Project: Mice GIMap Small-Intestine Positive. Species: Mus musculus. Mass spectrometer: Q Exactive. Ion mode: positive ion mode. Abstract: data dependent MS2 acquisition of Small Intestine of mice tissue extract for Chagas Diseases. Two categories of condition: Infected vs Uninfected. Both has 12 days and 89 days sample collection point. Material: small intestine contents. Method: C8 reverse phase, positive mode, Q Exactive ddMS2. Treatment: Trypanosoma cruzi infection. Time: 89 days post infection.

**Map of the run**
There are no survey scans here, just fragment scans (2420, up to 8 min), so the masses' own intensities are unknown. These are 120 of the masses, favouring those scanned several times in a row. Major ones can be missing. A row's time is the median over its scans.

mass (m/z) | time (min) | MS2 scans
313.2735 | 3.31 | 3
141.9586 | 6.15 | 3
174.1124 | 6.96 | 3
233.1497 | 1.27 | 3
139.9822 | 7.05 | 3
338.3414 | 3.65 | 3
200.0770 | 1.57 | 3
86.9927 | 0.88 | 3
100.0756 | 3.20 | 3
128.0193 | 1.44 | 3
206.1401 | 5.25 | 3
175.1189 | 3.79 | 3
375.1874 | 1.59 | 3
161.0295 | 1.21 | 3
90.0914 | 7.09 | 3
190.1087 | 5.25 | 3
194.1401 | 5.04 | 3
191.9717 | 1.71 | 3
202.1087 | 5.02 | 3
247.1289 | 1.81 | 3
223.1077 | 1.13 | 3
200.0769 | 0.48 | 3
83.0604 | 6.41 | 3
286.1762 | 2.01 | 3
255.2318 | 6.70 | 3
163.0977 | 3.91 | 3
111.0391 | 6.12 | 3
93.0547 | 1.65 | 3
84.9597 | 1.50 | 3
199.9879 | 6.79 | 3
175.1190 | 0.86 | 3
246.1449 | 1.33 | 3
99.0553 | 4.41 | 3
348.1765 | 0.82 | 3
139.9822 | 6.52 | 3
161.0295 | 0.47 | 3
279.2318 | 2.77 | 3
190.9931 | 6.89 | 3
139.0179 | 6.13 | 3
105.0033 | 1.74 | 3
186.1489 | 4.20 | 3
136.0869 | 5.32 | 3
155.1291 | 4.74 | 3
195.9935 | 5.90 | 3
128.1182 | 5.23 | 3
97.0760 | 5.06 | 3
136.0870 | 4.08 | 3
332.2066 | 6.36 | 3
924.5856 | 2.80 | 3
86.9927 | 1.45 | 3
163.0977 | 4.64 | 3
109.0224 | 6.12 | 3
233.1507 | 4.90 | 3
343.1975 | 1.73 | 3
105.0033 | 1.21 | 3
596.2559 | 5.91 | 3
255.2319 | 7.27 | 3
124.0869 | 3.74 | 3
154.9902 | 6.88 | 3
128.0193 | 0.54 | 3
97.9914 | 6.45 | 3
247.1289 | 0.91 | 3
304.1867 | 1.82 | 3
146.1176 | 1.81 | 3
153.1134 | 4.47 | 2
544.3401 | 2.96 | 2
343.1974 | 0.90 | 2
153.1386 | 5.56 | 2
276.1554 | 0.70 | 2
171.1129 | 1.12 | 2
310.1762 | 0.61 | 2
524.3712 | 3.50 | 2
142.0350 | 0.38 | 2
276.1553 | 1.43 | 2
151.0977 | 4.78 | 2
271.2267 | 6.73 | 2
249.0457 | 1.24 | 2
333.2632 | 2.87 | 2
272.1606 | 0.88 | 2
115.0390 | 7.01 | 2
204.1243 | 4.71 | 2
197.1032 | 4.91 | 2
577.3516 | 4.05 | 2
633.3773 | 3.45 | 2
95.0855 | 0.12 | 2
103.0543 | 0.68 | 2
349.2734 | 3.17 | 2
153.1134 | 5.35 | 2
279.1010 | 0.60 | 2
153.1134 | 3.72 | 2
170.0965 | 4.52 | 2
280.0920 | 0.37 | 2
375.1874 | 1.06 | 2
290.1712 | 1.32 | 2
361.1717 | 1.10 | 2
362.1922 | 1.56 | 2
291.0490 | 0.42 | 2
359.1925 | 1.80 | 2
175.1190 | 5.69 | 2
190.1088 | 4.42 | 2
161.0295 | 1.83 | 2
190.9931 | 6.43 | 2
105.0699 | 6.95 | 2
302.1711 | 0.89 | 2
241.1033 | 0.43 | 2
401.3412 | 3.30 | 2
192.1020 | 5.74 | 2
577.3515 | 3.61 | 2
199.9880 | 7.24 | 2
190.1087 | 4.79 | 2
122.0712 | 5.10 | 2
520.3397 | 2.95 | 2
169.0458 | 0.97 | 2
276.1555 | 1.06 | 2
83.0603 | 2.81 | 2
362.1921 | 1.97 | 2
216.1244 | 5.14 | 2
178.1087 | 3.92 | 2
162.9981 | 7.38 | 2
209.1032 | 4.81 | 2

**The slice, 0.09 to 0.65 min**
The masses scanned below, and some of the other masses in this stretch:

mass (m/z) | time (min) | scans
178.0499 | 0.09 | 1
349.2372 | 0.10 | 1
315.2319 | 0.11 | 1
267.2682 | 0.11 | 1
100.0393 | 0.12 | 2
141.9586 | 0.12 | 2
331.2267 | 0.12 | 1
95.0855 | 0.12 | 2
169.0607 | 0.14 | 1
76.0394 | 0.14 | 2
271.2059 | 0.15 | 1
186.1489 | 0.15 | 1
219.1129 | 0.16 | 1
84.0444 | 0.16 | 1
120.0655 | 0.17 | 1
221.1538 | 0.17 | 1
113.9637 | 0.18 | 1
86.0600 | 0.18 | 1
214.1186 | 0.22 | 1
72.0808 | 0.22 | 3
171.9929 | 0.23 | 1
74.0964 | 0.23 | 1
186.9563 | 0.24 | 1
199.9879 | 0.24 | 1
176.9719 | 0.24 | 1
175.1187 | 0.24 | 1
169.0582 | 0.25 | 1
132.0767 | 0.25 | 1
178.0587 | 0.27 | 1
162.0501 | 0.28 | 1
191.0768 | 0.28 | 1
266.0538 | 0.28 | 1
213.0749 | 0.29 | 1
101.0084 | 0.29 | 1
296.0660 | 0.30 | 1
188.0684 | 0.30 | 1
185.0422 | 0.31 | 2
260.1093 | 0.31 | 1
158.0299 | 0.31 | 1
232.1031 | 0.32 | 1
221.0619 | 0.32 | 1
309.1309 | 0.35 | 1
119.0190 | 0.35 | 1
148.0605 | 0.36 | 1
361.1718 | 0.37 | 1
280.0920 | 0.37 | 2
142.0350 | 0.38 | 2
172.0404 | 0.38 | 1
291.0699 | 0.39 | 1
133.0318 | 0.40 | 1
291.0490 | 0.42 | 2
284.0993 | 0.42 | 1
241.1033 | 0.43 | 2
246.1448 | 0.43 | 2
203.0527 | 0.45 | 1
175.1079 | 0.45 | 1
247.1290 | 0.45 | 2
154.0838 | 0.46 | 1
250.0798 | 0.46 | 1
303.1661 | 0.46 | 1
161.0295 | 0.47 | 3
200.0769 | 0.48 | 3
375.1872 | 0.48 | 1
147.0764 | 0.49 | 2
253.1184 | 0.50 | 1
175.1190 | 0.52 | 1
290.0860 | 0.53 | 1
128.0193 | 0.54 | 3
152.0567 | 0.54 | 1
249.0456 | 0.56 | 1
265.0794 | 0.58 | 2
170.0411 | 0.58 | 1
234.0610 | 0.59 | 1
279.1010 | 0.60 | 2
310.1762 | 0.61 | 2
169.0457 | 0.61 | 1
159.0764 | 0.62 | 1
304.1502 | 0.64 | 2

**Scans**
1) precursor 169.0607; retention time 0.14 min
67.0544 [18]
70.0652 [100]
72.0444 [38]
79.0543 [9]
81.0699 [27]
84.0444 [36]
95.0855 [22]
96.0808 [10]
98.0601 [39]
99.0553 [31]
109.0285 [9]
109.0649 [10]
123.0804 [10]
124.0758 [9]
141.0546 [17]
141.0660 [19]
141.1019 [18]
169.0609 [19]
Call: Best ion formula, uncertain: C7H9N2O3+. (p = 0.66).
Peak assignments: 67.0544 = C5H7+ loss of C2H2N2O3; 70.0652 = C4H8N+ loss of C3HNO3; 72.0444 = C3H6NO+ loss of C4H3NO2; 79.0543 = C6H7+ loss of CH2N2O3; 81.0699 = C6H9+ loss of CN2O3; 84.0444 = C4H6NO+ loss of C3H3NO2; 98.0601 = C5H8NO+ loss of C2HNO2; 99.0553 = C4H7N2O+ loss of C3H2O2; 109.0285 = C6H5O2+ loss of CH4N2O; 141.0660 = C6H9N2O2+ loss of CO; 169.0609 = precursor

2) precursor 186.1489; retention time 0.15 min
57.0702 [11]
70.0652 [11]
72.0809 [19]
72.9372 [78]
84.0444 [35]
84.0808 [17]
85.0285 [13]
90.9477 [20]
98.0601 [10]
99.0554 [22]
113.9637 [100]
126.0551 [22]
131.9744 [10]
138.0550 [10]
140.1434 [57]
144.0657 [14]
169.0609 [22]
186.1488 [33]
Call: Best ion formula, uncertain: C10H20NO2+. Much of the strong signal is not assigned to this ion.

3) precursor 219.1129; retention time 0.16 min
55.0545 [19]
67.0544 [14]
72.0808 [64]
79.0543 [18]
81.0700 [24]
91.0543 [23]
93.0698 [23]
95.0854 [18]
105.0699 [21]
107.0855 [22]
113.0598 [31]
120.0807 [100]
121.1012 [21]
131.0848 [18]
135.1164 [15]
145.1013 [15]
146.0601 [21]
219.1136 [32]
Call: Best ion formula, uncertain: C12H15N2O2+. (p = 0.69).
Ranked candidates: Cyclo(L-Phe-Ala), CC1NC(=O)C(Cc2ccccc2)NC1=O as [M+H]+ 18%; Ala-phe, CC(N)C(=O)NC(Cc1ccccc1)C(=O)O as [M+H-H2O]+ 3%; something else 79%
Peak assignments: 55.0545 = C4H7+ loss of C8H8N2O2; 67.0544 = C5H7+ loss of C7H8N2O2; 72.0808 = C4H10N+ loss of C8H5NO2; 79.0543 = C6H7+ loss of C6H8N2O2; 81.0700 = C6H9+ loss of C6H6N2O2; 91.0543 = C7H7+ loss of C5H8N2O2; 93.0698 = C7H9+ loss of C5H6N2O2; 95.0854 = C7H11+ loss of C5H4N2O2; 105.0699 = C8H9+ loss of C4H6N2O2; 107.0855 = C8H11+ loss of C4H4N2O2; 113.0598 = C6H9O2+ loss of C6H6N2; 120.0807 = C8H10N+ loss of C4H5NO2; 121.1012 = C9H13+ loss of C3H2N2O2; 131.0848 = C10H11+ loss of C2H4N2O2; 135.1164 = C10H15+ loss of C2N2O2; 145.1013 = C11H13+ loss of CH2N2O2; 146.0601 = C9H8NO+ loss of C3H7NO; 219.1136 = precursor

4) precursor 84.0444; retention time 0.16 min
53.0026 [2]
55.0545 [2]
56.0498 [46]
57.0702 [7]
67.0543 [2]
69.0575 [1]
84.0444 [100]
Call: Ion C4H6NO+, likely [M+H]+ of C4H5NO; structure open. (p = 0.80).
Peak assignments: 56.0498 = C3H6N+ loss of CO; 84.0444 = precursor

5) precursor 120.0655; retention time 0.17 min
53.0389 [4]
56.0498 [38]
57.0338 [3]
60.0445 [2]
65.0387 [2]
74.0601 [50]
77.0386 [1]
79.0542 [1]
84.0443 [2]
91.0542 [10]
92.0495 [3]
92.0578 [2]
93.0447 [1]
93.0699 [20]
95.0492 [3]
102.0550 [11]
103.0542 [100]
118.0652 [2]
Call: Ion C4H10NO3+, likely [M+H]+ of C4H9NO3; structure open.

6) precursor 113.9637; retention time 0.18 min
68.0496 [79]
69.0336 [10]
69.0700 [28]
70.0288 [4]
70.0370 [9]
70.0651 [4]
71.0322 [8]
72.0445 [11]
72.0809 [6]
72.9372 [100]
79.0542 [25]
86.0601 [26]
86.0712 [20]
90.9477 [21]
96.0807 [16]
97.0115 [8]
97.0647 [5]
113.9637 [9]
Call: Reads as iron adduct ion (FeC2H4NO+). (p = 0.97)

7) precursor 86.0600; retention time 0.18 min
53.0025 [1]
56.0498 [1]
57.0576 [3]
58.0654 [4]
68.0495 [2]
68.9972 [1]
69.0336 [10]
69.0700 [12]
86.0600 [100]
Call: Ion C4H8NO+, likely [M+H]+ of C4H7NO; structure open. (p = 0.95).
Ranked candidates: 2-Pyrrolidinone, OC1=NCCC1 as [M+H]+ 6%; gamma-Aminobutyric acid, NCCCC(=O)O as [M+H-H2O]+ 4%; something else 90%
Peak assignments: 56.0498 = C3H6N+ loss of CH2O; 58.0654 = C3H8N+ loss of CO; 68.0495 = C4H6N+ loss of H2O; 69.0336 = C4H5O+ loss of NH3; 86.0600 = precursor

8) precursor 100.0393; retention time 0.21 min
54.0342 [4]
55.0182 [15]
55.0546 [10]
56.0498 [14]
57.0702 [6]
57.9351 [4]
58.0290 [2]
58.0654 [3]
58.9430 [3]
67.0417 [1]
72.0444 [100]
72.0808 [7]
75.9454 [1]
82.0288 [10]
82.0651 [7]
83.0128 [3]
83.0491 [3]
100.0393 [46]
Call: [M+H]+ of C4H5NO2; best candidate, uncertain: Succinimide, O=C1CCC(=O)N1. (p = 0.56).
Ranked candidates for C4H5NO2 [M+H]+: Succinimide, O=C1CCC(=O)N1 56%; 5-iminooxolan-2-one, N=C1CCC(=O)O1 12%; something else 32%
Peak assignments: 55.0182 = C3H3O+ loss of CH3NO; 56.0498 = C3H6N+ loss of CO2; 72.0444 = C3H6NO+ loss of CO; 82.0288 = C4H4NO+ loss of H2O; 100.0393 = precursor

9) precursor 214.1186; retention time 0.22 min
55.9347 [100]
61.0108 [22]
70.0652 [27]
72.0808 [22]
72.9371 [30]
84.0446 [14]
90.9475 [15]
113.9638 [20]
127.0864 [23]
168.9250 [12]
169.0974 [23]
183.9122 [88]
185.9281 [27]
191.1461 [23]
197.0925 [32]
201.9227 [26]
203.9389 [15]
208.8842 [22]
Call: Ion formula C9H16N3O3+; adduct and structure open. This scan alone may not settle the call. Much of the strong signal is not assigned to this ion.

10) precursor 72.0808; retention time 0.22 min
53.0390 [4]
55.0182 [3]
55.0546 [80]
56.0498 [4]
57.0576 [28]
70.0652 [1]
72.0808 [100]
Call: Ion formula C4H10N+; adduct and structure open. Possibly formed in the source. (p = 1.00).
Peak assignments: 55.0546 = C4H7+ loss of NH3; 56.0498 = C3H6N+ loss of CH4; 72.0808 = precursor

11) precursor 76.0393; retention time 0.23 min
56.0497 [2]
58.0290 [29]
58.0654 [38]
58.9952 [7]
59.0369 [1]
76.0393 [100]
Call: Ion C2H6NO2+, likely [M+H]+ of C2H5NO2; structure open.

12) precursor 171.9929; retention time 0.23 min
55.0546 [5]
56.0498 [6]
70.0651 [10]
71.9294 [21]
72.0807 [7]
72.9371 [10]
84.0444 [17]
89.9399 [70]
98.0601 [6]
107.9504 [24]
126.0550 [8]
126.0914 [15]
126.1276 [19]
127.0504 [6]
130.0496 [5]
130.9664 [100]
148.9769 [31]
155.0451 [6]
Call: Reads as iron adduct ion (FeC4H8N2O2+). (p = 0.90)

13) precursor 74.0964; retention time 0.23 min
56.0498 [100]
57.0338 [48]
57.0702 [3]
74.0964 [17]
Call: Best ion formula, uncertain: C4H12N+. Much of the strong signal is not assigned to this ion.

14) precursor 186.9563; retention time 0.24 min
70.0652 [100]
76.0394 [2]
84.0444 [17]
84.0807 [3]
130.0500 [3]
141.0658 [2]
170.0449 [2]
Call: Formula: undetermined. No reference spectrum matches.

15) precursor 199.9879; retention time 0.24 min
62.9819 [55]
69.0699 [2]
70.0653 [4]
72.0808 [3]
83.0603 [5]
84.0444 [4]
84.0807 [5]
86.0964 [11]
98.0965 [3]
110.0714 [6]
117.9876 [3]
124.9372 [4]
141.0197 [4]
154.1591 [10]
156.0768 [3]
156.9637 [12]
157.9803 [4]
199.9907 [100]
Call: Formula: undetermined. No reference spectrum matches.

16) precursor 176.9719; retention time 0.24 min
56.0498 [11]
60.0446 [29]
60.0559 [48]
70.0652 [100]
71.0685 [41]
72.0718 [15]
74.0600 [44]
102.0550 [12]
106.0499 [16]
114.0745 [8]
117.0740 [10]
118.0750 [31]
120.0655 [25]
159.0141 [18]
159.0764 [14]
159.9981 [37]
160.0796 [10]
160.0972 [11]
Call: Formula: undetermined. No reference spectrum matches.

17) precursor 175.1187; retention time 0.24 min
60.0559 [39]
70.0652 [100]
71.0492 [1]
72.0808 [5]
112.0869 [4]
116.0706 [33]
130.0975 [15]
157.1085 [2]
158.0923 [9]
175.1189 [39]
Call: Neutral formula C6H14N4O2 ([M+H]+); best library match Arginine, SMILES N=C(N)NCCCC(N)C(=O)O.
Peak assignments: 70.0652 = C4H8N+ loss of C2H7N3O2; 71.0492 = C4H7O+ loss of C2H8N4O; 72.0808 = C4H10N+ loss of C2H5N3O2; 112.0869 = C5H10N3+ loss of CH5NO2; 116.0706 = C5H10NO2+ (*CCCC(N)C(=O)O); 130.0975 = C5H12N3O+ loss of CH3NO; 158.0923 = C6H12N3O2+ loss of NH3; 175.1189 = precursor

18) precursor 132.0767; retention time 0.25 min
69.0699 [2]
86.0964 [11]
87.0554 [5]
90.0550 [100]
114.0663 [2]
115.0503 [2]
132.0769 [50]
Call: [M+H]+ of C4H9N3O2, probably Creatine, CN(CC(=O)O)C(=N)N. (p = 0.89).
Ranked candidates for C4H9N3O2 [M+H]+: Creatine, CN(CC(=O)O)C(=N)N 89%; something else 11%
Peak assignments: 87.0554 = C3H7N2O+ loss of CH3NO; 90.0550 = C3H8NO2+ loss of CH2N2; 132.0769 = precursor

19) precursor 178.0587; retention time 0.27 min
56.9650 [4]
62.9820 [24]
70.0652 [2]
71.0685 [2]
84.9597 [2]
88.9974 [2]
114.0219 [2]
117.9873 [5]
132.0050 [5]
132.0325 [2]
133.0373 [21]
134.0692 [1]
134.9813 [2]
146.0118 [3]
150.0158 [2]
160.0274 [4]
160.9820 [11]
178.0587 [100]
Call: Ion formula C6H9N3NaO2+; adduct and structure open.

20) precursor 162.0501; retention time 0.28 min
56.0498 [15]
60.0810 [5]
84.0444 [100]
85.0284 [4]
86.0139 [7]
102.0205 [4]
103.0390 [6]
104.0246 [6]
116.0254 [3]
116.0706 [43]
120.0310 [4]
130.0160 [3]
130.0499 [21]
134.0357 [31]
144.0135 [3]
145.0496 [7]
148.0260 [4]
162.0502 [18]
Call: Small ions: 84.0444 C4H6NO+. Often a marker: 84.0444 (glutamate or glutamine fragment); isomers are possible. Formula: undetermined. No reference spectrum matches.

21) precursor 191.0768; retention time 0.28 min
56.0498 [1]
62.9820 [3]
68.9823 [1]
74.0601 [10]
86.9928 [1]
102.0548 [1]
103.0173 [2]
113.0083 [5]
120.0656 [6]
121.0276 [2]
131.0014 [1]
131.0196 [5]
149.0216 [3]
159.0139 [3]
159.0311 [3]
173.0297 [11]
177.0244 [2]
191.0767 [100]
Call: Small ions: 120.0656 C4H10NO3+. Formula: undetermined. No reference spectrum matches.

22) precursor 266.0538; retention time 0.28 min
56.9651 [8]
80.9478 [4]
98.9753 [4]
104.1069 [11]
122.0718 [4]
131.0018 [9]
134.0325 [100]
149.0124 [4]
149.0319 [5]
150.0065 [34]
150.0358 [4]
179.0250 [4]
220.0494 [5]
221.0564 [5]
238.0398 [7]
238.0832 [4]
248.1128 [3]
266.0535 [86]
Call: [M+K]+ of C9H13N3O4; best candidate, uncertain: Deoxycytidine, N=c1ccn(C2CC(O)C(CO)O2)c(O)n1. (p = 0.61).
Ranked candidates for C9H13N3O4 [M+K]+: Deoxycytidine, N=c1ccn(C2CC(O)C(CO)O2)c(O)n1 61%; something else 39%
Peak assignments: 150.0065 = C4H5KN3O+ loss of C5H8O3; 266.0535 = precursor

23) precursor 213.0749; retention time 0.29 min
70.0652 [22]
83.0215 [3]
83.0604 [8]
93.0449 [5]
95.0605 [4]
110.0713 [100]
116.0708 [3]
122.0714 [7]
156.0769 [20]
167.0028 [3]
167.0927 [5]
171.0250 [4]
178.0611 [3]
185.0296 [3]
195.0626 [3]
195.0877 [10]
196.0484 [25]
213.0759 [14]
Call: Appears at about the same time as scan 17, and together they fit one molecule, C6H14N4O2, as [M+H]+ there and [M+K]+ here. [M+K]+ of C6H14N4O2; a weak lead is Arginine, NC(N)=NCCCC(N)C(=O)O or something close to it. (p = 0.56). Class: Carboxylic acids and derivatives.
Ranked candidates for C6H14N4O2 [M+K]+: Arginine, NC(N)=NCCCC(N)C(=O)O 33%; something else 67%
Peak assignments: 70.0652 = C4H8N+ loss of C2H6KN3O2; 83.0604 = C4H7N2+ loss of C2H7KN2O2; 93.0449 = C5H5N2+; 95.0605 = C5H7N2+; 110.0713 = C5H8N3+; 122.0714 = C6H8N3+; 156.0769 = C6H10N3O2+; 196.0484 = C6H11KN3O2+ loss of NH3; 213.0759 = precursor

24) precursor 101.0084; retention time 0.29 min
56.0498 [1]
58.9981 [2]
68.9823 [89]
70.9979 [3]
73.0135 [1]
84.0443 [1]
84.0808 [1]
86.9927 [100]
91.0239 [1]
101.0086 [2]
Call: Reads as magnesium adduct ion (MgC2H5O3+). (p = 0.76)

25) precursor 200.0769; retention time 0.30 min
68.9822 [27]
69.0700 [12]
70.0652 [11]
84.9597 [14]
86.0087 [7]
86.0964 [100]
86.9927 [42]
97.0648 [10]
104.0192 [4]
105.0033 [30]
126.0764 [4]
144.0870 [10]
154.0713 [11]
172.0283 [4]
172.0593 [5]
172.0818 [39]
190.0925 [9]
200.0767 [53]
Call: Best ion formula, uncertain: C6H10N5O3+. Possibly formed in the source. Much of the strong signal is not assigned to this ion.

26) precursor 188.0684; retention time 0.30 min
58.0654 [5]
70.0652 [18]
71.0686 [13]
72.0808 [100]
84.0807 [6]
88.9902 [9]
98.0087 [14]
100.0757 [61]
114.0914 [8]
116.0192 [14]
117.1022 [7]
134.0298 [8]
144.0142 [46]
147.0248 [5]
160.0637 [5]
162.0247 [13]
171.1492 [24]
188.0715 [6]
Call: Best ion formula, uncertain: C9H11NNaO2+. This ion alone may not settle the call.

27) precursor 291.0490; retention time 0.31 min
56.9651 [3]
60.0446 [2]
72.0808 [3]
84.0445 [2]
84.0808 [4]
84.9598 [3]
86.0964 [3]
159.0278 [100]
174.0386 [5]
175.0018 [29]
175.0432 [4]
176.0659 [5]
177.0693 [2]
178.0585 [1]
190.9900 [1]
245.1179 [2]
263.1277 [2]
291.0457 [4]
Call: Formula candidates: C8H12N4O6P+, score 0.18. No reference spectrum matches.

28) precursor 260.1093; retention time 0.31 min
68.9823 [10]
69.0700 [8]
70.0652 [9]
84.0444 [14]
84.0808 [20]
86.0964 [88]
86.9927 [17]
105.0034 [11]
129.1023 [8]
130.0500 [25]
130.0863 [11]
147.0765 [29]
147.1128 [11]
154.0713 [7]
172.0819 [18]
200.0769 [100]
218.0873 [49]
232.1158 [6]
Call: Small ions: 130.0863 C6H12NO2+, 86.0964 C5H12N+, 84.0808 C5H10N+, 84.0444 C4H6NO+, 70.0652 C4H8N+, 69.0700 C5H9+. Often a marker: 86.0964 (leucine or isoleucine immonium), 84.0808 (lysine or pipecolate immonium); isomers are possible. Formula: undetermined. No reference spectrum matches.

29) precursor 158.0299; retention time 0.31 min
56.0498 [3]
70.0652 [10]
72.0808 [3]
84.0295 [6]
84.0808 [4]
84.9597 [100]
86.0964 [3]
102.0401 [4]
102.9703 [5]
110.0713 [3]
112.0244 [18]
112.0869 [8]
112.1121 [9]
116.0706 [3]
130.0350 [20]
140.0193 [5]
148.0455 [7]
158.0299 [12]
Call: Neutral losses: CO to 130.0350, CH2O2 to 112.0244. Formula: undetermined. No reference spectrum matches.

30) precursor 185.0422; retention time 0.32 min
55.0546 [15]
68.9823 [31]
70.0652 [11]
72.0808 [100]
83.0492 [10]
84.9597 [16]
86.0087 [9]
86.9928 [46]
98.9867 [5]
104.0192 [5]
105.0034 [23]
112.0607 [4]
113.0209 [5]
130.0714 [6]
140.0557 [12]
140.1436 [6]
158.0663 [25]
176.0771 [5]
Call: Small ions: 83.0492 C5H7O+, 55.0546 C4H7+. Formula: undetermined. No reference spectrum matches.

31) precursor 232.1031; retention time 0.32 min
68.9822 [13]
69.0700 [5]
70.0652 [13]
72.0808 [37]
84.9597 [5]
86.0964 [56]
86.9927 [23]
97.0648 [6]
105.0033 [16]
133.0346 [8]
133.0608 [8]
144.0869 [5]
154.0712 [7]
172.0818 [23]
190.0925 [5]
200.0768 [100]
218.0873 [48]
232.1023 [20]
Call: Neutral losses: CH4O to 200.0768, C2H4O2 to 172.0818. Formula: undetermined. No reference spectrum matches.

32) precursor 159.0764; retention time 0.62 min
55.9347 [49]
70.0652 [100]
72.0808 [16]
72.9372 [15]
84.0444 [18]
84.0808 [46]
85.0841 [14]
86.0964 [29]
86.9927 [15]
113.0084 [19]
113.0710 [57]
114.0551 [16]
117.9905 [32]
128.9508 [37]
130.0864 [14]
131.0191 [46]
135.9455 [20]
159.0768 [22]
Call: Ion formula C6H11N2O3+; adduct and structure open. Possibly formed in the source.

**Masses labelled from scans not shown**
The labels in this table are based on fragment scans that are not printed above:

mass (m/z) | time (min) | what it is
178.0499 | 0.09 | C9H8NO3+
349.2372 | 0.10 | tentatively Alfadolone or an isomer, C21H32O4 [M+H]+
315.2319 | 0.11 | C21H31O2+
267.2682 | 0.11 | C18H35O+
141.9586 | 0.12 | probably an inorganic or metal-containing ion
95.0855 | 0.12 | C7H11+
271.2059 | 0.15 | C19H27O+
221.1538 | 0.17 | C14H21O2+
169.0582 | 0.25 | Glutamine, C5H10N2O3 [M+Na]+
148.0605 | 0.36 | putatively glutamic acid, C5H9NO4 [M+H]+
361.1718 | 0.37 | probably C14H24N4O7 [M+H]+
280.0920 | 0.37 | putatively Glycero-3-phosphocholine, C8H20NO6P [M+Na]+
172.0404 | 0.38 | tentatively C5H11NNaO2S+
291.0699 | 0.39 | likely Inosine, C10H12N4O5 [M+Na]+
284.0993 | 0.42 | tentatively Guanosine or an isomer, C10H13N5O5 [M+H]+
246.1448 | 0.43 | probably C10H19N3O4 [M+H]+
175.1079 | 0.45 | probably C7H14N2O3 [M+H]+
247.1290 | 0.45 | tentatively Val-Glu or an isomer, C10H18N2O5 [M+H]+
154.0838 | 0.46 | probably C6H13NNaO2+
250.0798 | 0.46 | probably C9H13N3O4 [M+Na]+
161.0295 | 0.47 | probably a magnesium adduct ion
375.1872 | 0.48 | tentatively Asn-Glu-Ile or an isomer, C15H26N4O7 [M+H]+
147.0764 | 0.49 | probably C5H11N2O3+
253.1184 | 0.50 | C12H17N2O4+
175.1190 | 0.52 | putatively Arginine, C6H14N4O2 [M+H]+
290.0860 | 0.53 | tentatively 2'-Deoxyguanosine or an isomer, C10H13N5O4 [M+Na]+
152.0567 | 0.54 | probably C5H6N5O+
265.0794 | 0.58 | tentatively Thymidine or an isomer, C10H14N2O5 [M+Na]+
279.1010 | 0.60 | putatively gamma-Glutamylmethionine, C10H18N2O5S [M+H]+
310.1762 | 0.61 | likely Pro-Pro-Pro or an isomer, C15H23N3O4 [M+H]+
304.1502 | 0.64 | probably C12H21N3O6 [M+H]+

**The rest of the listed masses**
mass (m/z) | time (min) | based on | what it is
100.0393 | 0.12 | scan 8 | tentatively Succinimide, C4H5NO2 [M+H]+
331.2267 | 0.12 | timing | probably [M+H-H2O]+ of the molecule that gives 349.2372 (tentatively Alfadolone or an isomer)
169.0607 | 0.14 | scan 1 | tentatively C7H9N2O3+
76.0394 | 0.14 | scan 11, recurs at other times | probably C2H5NO2 [M+H]+ (perhaps background, or a peak's tail)
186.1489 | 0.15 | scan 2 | tentatively C10H20NO2+ (the spectrum may be mixed)
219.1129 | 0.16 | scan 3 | tentatively C12H15N2O2+
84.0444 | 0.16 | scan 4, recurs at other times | probably C4H5NO [M+H]+ (perhaps background, or a peak's tail)
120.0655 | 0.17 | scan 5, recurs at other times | probably C4H9NO3 [M+H]+ (perhaps background, or a peak's tail)
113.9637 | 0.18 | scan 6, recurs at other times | probably an iron adduct ion (perhaps background, or a peak's tail)
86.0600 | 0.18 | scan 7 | probably C4H7NO [M+H]+
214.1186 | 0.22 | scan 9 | probably C9H16N3O3+ (the spectrum may be mixed)
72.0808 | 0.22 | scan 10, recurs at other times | C4H10N+ (perhaps background, or a peak's tail)
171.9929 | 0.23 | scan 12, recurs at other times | probably an iron adduct ion (perhaps background, or a peak's tail)
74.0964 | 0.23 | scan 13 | tentatively C4H12N+ (the spectrum may be mixed)
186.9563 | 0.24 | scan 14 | unlabelled
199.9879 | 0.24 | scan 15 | unlabelled
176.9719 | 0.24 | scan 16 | unlabelled
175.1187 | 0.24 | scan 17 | putatively Arginine, C6H14N4O2 [M+H]+
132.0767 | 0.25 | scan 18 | likely Creatine, C4H9N3O2 [M+H]+
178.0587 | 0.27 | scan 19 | probably C6H9N3NaO2+
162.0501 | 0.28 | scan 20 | unlabelled
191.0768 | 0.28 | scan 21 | unlabelled
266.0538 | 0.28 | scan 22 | tentatively Deoxycytidine, C9H13N3O4 [M+K]+
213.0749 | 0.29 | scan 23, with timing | probably [M+K]+ of the molecule that gives 175.1187 (putatively Arginine)
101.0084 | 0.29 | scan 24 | probably a magnesium adduct ion
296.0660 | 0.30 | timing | probably [M+K]+ of the molecule that gives 280.0920 (putatively Glycero-3-phosphocholine)
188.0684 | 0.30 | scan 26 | tentatively C9H11NNaO2+
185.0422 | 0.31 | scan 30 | unlabelled
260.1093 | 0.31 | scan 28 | unlabelled
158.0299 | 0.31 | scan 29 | unlabelled
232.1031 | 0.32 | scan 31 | unlabelled
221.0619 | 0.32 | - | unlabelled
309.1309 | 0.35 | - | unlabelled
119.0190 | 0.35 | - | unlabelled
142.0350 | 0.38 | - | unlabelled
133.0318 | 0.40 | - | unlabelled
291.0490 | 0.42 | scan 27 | unlabelled
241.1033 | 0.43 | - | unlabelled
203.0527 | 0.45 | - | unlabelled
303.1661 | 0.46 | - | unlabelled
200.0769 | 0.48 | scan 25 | tentatively C6H10N5O3+ (the spectrum may be mixed)
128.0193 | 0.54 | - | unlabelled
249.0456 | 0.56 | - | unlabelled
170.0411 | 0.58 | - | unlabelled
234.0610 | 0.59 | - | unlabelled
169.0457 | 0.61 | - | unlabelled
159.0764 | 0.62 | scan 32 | probably C6H11N2O3+

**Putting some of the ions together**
- At 0.10 min, 2 masses probably come from one molecule, tentatively Alfadolone or an isomer (C21H32O4): 349.2372 [M+H]+ and 331.2267 [M+H-H2O]+.
- At 0.24 min, 2 masses probably come from one molecule, putatively Arginine (C6H14N4O2): 175.1187 [M+H]+ and 213.0749 [M+K]+.
- At 0.37 min, 2 masses probably come from one molecule, putatively Glycero-3-phosphocholine (C8H20NO6P): 280.0920 [M+Na]+ and 296.0660 [M+K]+.